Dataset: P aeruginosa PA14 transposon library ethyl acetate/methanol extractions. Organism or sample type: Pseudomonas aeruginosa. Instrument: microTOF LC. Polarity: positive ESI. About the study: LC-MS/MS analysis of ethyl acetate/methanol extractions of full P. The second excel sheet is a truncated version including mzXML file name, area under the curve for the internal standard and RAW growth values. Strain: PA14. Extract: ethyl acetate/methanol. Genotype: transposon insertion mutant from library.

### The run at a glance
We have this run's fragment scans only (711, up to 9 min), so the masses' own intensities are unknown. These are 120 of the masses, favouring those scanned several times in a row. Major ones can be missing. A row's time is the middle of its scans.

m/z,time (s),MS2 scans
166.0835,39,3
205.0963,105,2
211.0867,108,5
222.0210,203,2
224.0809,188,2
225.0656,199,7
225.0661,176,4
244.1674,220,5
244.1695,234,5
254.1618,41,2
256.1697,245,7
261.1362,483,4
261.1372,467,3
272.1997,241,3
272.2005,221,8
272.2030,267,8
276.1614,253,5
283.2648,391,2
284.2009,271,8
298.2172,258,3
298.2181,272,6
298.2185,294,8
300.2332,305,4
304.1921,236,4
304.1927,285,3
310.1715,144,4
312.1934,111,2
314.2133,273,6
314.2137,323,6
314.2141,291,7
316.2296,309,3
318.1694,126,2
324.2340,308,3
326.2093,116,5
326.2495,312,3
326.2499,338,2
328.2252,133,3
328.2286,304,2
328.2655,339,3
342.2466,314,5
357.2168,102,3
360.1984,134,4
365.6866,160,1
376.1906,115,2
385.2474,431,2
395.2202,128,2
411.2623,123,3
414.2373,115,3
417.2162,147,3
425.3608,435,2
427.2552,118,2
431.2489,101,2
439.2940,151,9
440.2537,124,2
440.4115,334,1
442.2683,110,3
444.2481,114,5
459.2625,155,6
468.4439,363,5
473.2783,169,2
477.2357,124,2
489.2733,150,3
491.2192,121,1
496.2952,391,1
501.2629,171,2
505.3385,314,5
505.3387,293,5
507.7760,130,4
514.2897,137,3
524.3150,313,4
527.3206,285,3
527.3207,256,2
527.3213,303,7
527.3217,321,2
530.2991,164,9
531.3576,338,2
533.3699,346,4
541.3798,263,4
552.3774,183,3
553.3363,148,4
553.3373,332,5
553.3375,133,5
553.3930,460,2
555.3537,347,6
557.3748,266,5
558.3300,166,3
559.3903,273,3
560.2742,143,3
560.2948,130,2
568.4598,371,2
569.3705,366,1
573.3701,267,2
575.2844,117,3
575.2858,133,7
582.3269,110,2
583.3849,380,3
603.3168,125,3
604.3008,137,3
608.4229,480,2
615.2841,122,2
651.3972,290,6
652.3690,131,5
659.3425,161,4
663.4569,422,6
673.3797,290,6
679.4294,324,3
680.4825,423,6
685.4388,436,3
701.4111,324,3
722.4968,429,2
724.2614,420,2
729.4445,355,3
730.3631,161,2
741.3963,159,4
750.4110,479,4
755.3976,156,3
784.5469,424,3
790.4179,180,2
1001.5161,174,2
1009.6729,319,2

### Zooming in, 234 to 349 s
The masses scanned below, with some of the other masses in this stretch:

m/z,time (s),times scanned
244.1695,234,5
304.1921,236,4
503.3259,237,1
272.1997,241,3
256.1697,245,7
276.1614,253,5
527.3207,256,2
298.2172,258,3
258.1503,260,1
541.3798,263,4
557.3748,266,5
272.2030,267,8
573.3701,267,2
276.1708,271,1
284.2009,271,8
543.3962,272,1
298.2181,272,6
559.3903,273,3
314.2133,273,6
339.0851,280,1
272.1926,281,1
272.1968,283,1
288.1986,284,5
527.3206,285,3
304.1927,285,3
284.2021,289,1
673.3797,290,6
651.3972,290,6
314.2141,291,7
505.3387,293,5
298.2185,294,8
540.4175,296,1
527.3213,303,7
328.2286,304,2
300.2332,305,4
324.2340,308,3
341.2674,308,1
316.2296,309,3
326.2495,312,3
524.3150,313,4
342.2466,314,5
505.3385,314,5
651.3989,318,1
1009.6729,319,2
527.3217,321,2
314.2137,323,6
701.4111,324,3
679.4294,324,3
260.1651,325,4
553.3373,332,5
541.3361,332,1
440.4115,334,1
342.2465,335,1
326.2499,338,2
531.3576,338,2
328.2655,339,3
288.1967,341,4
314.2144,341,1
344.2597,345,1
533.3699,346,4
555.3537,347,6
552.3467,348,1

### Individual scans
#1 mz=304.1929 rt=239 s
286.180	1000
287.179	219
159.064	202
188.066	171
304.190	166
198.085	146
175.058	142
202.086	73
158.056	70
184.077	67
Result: Best ion formula, uncertain: C18H26NO3+.
Chance of each structure for C18H25NO3 [M+H]+: COc1ccc2c(c1)C13CCN(C)C(C2)C1(O)CCC(O)C3 (0.07); 7-Hydroxylbenzastatin F, CC(C)=C(C)CCC(C)(O)C1Cc2cc(C(=O)O)ccc2N1 (0.04); not listed (0.89)
Peak assignments: 202.086: C12H12NO2+; 286.180: C18H24NO2+

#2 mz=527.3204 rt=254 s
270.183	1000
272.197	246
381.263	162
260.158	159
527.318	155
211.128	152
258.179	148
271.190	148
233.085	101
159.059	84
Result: [M+Na]+ of C26H48O9; a weak lead is Rha-C10-C10, CCCCCCCC(CC(=O)O)OC(=O)CC(CCCCCCC)OC1OC(C)C(O)C(O)C1O or something close to it.
Chance of each structure for C26H48O9 [M+Na]+: Rha-C10-C10, CCCCCCCC(CC(=O)O)OC(=O)CC(CCCCCCC)OC1OC(C)C(O)C(O)C1O (0.43); not listed (0.57)
Peak assignments: 211.128: C10H20NaO3+; 527.318: C26H48NaO9+ (precursor)

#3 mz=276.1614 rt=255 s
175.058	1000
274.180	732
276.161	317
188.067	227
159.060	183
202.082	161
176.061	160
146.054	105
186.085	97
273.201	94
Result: Best ion formula, uncertain: C16H22NO3+. This scan alone may not settle the call. Some main peaks are unassigned, so the spectrum may be mixed.

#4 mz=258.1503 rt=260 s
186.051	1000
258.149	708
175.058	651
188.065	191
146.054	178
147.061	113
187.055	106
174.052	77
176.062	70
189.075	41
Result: Reads as calcium adduct ion (CaC13H25NNa+).

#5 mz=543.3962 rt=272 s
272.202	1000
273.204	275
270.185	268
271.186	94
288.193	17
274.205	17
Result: Best ion formula, uncertain: C36H51N2O2+.
Peak assignments: 270.185: C18H24NO+; 272.202: C18H26NO+

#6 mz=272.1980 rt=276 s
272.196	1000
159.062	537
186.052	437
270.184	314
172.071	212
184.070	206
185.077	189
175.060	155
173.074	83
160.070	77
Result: Reads as magnesium adduct ion (MgC13H27N3Na+).

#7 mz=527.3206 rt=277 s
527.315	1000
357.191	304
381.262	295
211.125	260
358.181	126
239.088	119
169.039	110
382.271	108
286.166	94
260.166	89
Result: Composition C26H48NaO9+; not identified further. This scan alone may not settle the call.

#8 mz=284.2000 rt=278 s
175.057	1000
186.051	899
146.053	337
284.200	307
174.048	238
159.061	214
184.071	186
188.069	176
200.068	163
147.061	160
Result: Best ion formula, uncertain: C19H26NO+. This scan alone may not settle the call. Some main peaks are unassigned, so the spectrum may be mixed.

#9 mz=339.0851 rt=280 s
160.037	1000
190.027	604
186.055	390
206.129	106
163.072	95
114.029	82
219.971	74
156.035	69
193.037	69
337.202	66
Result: C15H19N2O3S2+; most likely C15H18N2O3S2 as [M+H]+. No structure assigned. Class: Carboxylic acids and derivatives. This scan alone may not settle the call.
Peak assignments: 186.055: C11H8NO2+; 193.037: C7H13O2S2+

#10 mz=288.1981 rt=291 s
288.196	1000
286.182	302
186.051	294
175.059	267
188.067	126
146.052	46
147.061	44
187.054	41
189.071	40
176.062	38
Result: Best ion formula, uncertain: C18H26NO2+. This scan alone may not settle the call.

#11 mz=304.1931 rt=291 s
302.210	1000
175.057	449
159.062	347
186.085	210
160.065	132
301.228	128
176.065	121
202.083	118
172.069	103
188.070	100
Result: Best ion formula, uncertain: C18H26NO3+. This scan alone may not settle the call. Some main peaks are unassigned, so the spectrum may be mixed.

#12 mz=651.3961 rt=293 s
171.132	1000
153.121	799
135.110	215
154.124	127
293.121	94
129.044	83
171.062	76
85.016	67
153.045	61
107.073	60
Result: Best ion formula, uncertain: C32H59O13+. This scan alone may not settle the call. Some main peaks are unassigned, so the spectrum may be mixed.

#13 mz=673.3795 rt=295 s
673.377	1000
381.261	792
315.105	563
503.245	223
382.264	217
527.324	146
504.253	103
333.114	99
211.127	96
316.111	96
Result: [M+Na]+ of C32H58O13; a weak lead is Rha-Rha-C10-C10, CCCCCCCC(CC(=O)O)OC(=O)CC(CCCCCCC)OC1OC(C)C(O)C(O)C1OC1OC(C)C(O)C(O)C1O or something close to it. Class: Fatty Acyls.

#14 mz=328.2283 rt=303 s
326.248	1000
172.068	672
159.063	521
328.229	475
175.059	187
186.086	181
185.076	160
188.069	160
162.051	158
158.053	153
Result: Best ion formula, uncertain: C21H30NO2+. This scan alone may not settle the call. Some main peaks are unassigned, so the spectrum may be mixed.

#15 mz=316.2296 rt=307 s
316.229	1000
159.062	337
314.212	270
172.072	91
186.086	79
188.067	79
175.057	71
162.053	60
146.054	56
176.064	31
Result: Best ion formula, uncertain: C20H30NO2+. This scan alone may not settle the call.

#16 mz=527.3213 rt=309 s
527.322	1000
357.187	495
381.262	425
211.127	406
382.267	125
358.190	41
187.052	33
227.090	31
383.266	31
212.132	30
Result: Likely Rha-C10-C10, CCCCCCCC(CC(=O)O)OC(=O)CC(CCCCCCC)OC1OC(C)C(O)C(O)C1O or a close isomer (C26H48O9, [M+Na]+). Class: Fatty Acyls.
Peak assignments: 381.262: C20H38NaO5+; 527.322: C26H48NaO9+ (precursor)

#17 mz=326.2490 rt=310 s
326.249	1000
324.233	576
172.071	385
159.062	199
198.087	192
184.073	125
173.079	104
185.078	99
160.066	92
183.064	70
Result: Best ion formula, uncertain: C22H32NO+. This scan alone may not settle the call.

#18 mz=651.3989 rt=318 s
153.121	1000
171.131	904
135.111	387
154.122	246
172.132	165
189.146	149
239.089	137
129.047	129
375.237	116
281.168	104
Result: Best ion formula, uncertain: C32H59O13+. This scan alone may not settle the call. Some main peaks are unassigned, so the spectrum may be mixed.

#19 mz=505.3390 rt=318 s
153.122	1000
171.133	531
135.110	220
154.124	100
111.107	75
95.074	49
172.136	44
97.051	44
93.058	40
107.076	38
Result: Best ion formula, uncertain: C26H49O9+. This scan alone may not settle the call. Some main peaks are unassigned, so the spectrum may be mixed.

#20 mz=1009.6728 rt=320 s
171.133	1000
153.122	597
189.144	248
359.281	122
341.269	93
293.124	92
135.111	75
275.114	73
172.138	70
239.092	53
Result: Composition C52H97O18+; not identified further. Another ion of the same compound would help confirm this. Some main peaks are unassigned, so the spectrum may be mixed.

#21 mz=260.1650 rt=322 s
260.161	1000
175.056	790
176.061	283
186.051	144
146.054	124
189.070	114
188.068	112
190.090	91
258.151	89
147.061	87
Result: Best ion formula, uncertain: C16H22NO2+. This scan alone may not settle the call. Some main peaks are unassigned, so the spectrum may be mixed.

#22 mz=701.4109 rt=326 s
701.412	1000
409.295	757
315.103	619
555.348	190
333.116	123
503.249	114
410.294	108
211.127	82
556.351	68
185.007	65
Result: [M+Na]+ of C34H62O13; a weak lead is CCCCCCCCCC(CC(=O)O)OC(=O)CC(CCCCCCC)OC1OC(C)C(O)C(O)C1OC1OC(C)C(O)C(O)C1O or something close to it. Class: Fatty Acyls.
Chance of each structure for C34H62O13 [M+Na]+: CCCCCCCCCC(CC(=O)O)OC(=O)CC(CCCCCCC)OC1OC(C)C(O)C(O)C1OC1OC(C)C(O)C(O)C1O (0.38); not listed (0.62)
Peak assignments: 555.348: C28H52NaO9+; 701.412: C34H62NaO13+ (precursor)

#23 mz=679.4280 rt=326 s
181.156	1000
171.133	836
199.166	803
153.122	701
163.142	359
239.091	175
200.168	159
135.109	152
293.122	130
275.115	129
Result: Comes out with scan 22, and together they fit one molecule, C34H62O13, as [M+Na]+ there and [M+H]+ here. So this ion is probably C34H63O13+.

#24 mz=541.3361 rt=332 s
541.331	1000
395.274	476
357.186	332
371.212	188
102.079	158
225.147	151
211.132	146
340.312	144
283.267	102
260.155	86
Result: C27H50NaO9+; most likely C27H50O9 as [M+Na]+. No structure assigned. Class: Fatty Acyls. This scan alone may not settle the call.
Chance of each structure for C27H50O9 [M+Na]+: CCCCCCCCC(CC(=O)OC(CCCCCCC)CC(=O)O)OC1OC(C)C(O)C(O)C1O (0.06); CCCCCCCCC(CC(=O)O)OC(=O)CC(CCCCCCC)OC1OC(C)C(O)C(O)C1O (in silico) (0.05); not listed (0.89)
Peak assignments: 357.186: C16H30NaO7+; 395.274: C21H40NaO5+; 541.331: C27H50NaO9+ (precursor)

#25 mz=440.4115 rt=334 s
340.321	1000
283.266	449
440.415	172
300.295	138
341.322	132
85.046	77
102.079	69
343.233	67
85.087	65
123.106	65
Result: C27H54NO3+; most likely C27H53NO3 as [M+H]+. No structure assigned.
Chance of each structure for C27H53NO3 [M+H]+: CCCCCCCCCCCCCCCC(=O)OCCN1C(C)(C)CC(O)CC1(C)C (in silico) (0.22); not listed (0.78)
Peak assignments: 283.266: C18H35O2+; 340.321: C21H42NO2+

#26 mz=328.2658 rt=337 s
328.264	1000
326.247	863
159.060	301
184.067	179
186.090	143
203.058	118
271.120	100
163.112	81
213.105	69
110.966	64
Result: Best ion formula, uncertain: C22H34NO+. This scan alone may not settle the call.

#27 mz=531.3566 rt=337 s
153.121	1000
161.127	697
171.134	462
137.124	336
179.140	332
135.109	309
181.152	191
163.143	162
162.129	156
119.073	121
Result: Composition C28H51O9+; not identified further. This scan alone may not settle the call. Some main peaks are unassigned, so the spectrum may be mixed.

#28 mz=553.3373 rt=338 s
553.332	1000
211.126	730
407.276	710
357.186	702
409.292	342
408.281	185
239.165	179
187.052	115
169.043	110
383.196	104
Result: C28H50NaO9+; most likely C28H50O9 as [M+Na]+. No structure assigned. Class: Fatty Acyls. This scan alone may not settle the call.
Chance of each structure for C28H50O9 [M+Na]+: CCCCCCC=CCC(CC(=O)OC(CCCCCCC)CC(=O)O)OC1OC(C)C(O)C(O)C1O (0.11); CCCCCCCC=CC(CC(=O)O)OC(=O)CC(CCCCCCC)OC1OC(C)C(O)C(O)C1O (in silico) (0.10); not listed (0.79)
Peak assignments: 239.165: C14H23O3+; 357.186: C16H30NaO7+; 407.276: C22H40NaO5+; 553.332: C28H50NaO9+ (precursor)

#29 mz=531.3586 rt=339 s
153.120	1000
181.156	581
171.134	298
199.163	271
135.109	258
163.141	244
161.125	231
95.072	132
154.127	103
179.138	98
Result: Composition C28H51O9+; not identified further. This scan alone may not settle the call. Some main peaks are unassigned, so the spectrum may be mixed.

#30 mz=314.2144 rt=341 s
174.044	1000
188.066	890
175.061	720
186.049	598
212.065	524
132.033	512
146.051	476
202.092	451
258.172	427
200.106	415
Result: Composition C20H28NO2+; not identified further. This scan alone may not settle the call.

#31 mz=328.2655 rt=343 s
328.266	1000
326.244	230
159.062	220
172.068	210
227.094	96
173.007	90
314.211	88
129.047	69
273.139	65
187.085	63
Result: Best ion formula, uncertain: C22H34NO+. This scan alone may not settle the call.

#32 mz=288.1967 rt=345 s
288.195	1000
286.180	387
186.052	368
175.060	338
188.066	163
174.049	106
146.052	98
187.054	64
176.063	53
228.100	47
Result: Best ion formula, uncertain: C18H26NO2+. This scan alone may not settle the call.

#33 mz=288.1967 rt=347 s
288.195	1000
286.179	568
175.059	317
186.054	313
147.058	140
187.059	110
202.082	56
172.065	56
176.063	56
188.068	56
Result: Best ion formula, uncertain: C18H26NO2+. This scan alone may not settle the call.

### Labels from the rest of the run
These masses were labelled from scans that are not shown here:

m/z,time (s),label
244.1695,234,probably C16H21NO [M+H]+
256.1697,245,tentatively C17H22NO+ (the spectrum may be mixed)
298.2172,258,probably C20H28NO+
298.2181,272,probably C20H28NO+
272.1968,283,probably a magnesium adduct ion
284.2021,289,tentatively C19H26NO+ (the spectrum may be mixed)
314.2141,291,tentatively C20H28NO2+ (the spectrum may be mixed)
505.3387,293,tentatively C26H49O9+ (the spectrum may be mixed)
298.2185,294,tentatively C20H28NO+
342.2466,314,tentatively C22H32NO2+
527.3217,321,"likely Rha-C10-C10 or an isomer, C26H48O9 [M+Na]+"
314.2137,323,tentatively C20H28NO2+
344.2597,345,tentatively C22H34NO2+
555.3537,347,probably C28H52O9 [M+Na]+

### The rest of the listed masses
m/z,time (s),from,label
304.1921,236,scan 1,tentatively C18H26NO3+
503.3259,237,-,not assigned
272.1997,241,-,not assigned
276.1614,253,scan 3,tentatively C16H22NO3+ (the spectrum may be mixed)
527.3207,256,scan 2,"tentatively Rha-C10-C10 or an isomer, C26H48O9 [M+Na]+"
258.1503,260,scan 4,probably a calcium adduct ion
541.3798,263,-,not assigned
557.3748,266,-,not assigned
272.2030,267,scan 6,probably a magnesium adduct ion
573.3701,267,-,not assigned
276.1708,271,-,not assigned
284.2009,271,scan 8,tentatively C19H26NO+ (the spectrum may be mixed)
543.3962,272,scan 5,tentatively C36H51N2O2+
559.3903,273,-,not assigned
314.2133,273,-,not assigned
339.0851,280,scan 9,probably C15H18N2O3S2 [M+H]+
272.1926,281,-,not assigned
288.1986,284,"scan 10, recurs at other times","tentatively C18H26NO2+ (perhaps background, or a peak's tail)"
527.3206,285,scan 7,probably C26H48NaO9+
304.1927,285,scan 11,tentatively C18H26NO3+ (the spectrum may be mixed)
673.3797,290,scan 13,"tentatively Rha-Rha-C10-C10 or an isomer, C32H58O13 [M+Na]+"
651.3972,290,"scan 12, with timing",probably [M+H]+ of the molecule that gives 673.3797 (tentatively Rha-Rha-C10-C10 or an isomer)
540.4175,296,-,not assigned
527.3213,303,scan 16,"likely Rha-C10-C10 or an isomer, C26H48O9 [M+Na]+"
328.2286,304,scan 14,tentatively C21H30NO2+ (the spectrum may be mixed)
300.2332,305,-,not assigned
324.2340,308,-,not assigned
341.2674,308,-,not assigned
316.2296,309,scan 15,tentatively C20H30NO2+
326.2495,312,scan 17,tentatively C22H32NO+
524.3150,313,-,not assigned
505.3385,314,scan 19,tentatively C26H49O9+ (the spectrum may be mixed)
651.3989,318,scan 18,tentatively C32H59O13+ (the spectrum may be mixed)
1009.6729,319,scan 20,probably C52H97O18+ (the spectrum may be mixed)
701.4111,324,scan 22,"tentatively CCCCCCCCCC(CC(=O)O)OC(=O)CC(CCCCCCC)OC1OC(C)C(O)C(O)C1OC1OC(C)C(O)C(O)C1O or an isomer, C34H62O13 [M+Na]+"
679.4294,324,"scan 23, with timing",probably [M+H]+ of the molecule that gives 701.4111 (C34H62O13)
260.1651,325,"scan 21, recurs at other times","tentatively C16H22NO2+ (the spectrum may be mixed) (perhaps background, or a peak's tail)"
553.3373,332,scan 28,probably C28H50O9 [M+Na]+
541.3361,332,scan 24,probably C27H50O9 [M+Na]+
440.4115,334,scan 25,probably C27H53NO3 [M+H]+
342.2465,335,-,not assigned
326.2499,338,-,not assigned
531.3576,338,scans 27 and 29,probably C28H51O9+ (the spectrum may be mixed)
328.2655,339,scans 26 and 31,tentatively C22H34NO+
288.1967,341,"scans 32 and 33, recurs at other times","tentatively C18H26NO2+ (perhaps background, or a peak's tail)"
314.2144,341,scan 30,probably C20H28NO2+
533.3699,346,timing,probably [M+H]+ of the molecule that gives 555.3537 (C28H52O9)
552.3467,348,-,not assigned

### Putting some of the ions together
- At 290 s, 2 masses probably come from one molecule, tentatively Rha-Rha-C10-C10 or an isomer (C32H58O13): 673.3797 [M+Na]+ and 651.3972 [M+H]+.
- At 324 s, 2 masses probably come from one molecule, tentatively CCCCCCCCCC(CC(=O)O)OC(=O)CC(CCCCCCC)OC1OC(C)C(O)C(O)C1OC1OC(C)C(O)C(O)C1O or an isomer (C34H62O13): 701.4111 [M+Na]+ and 679.4294 [M+H]+.
- At 347 s, 2 masses probably come from one molecule, C28H52O9: 555.3537 [M+Na]+ and 533.3699 [M+H]+.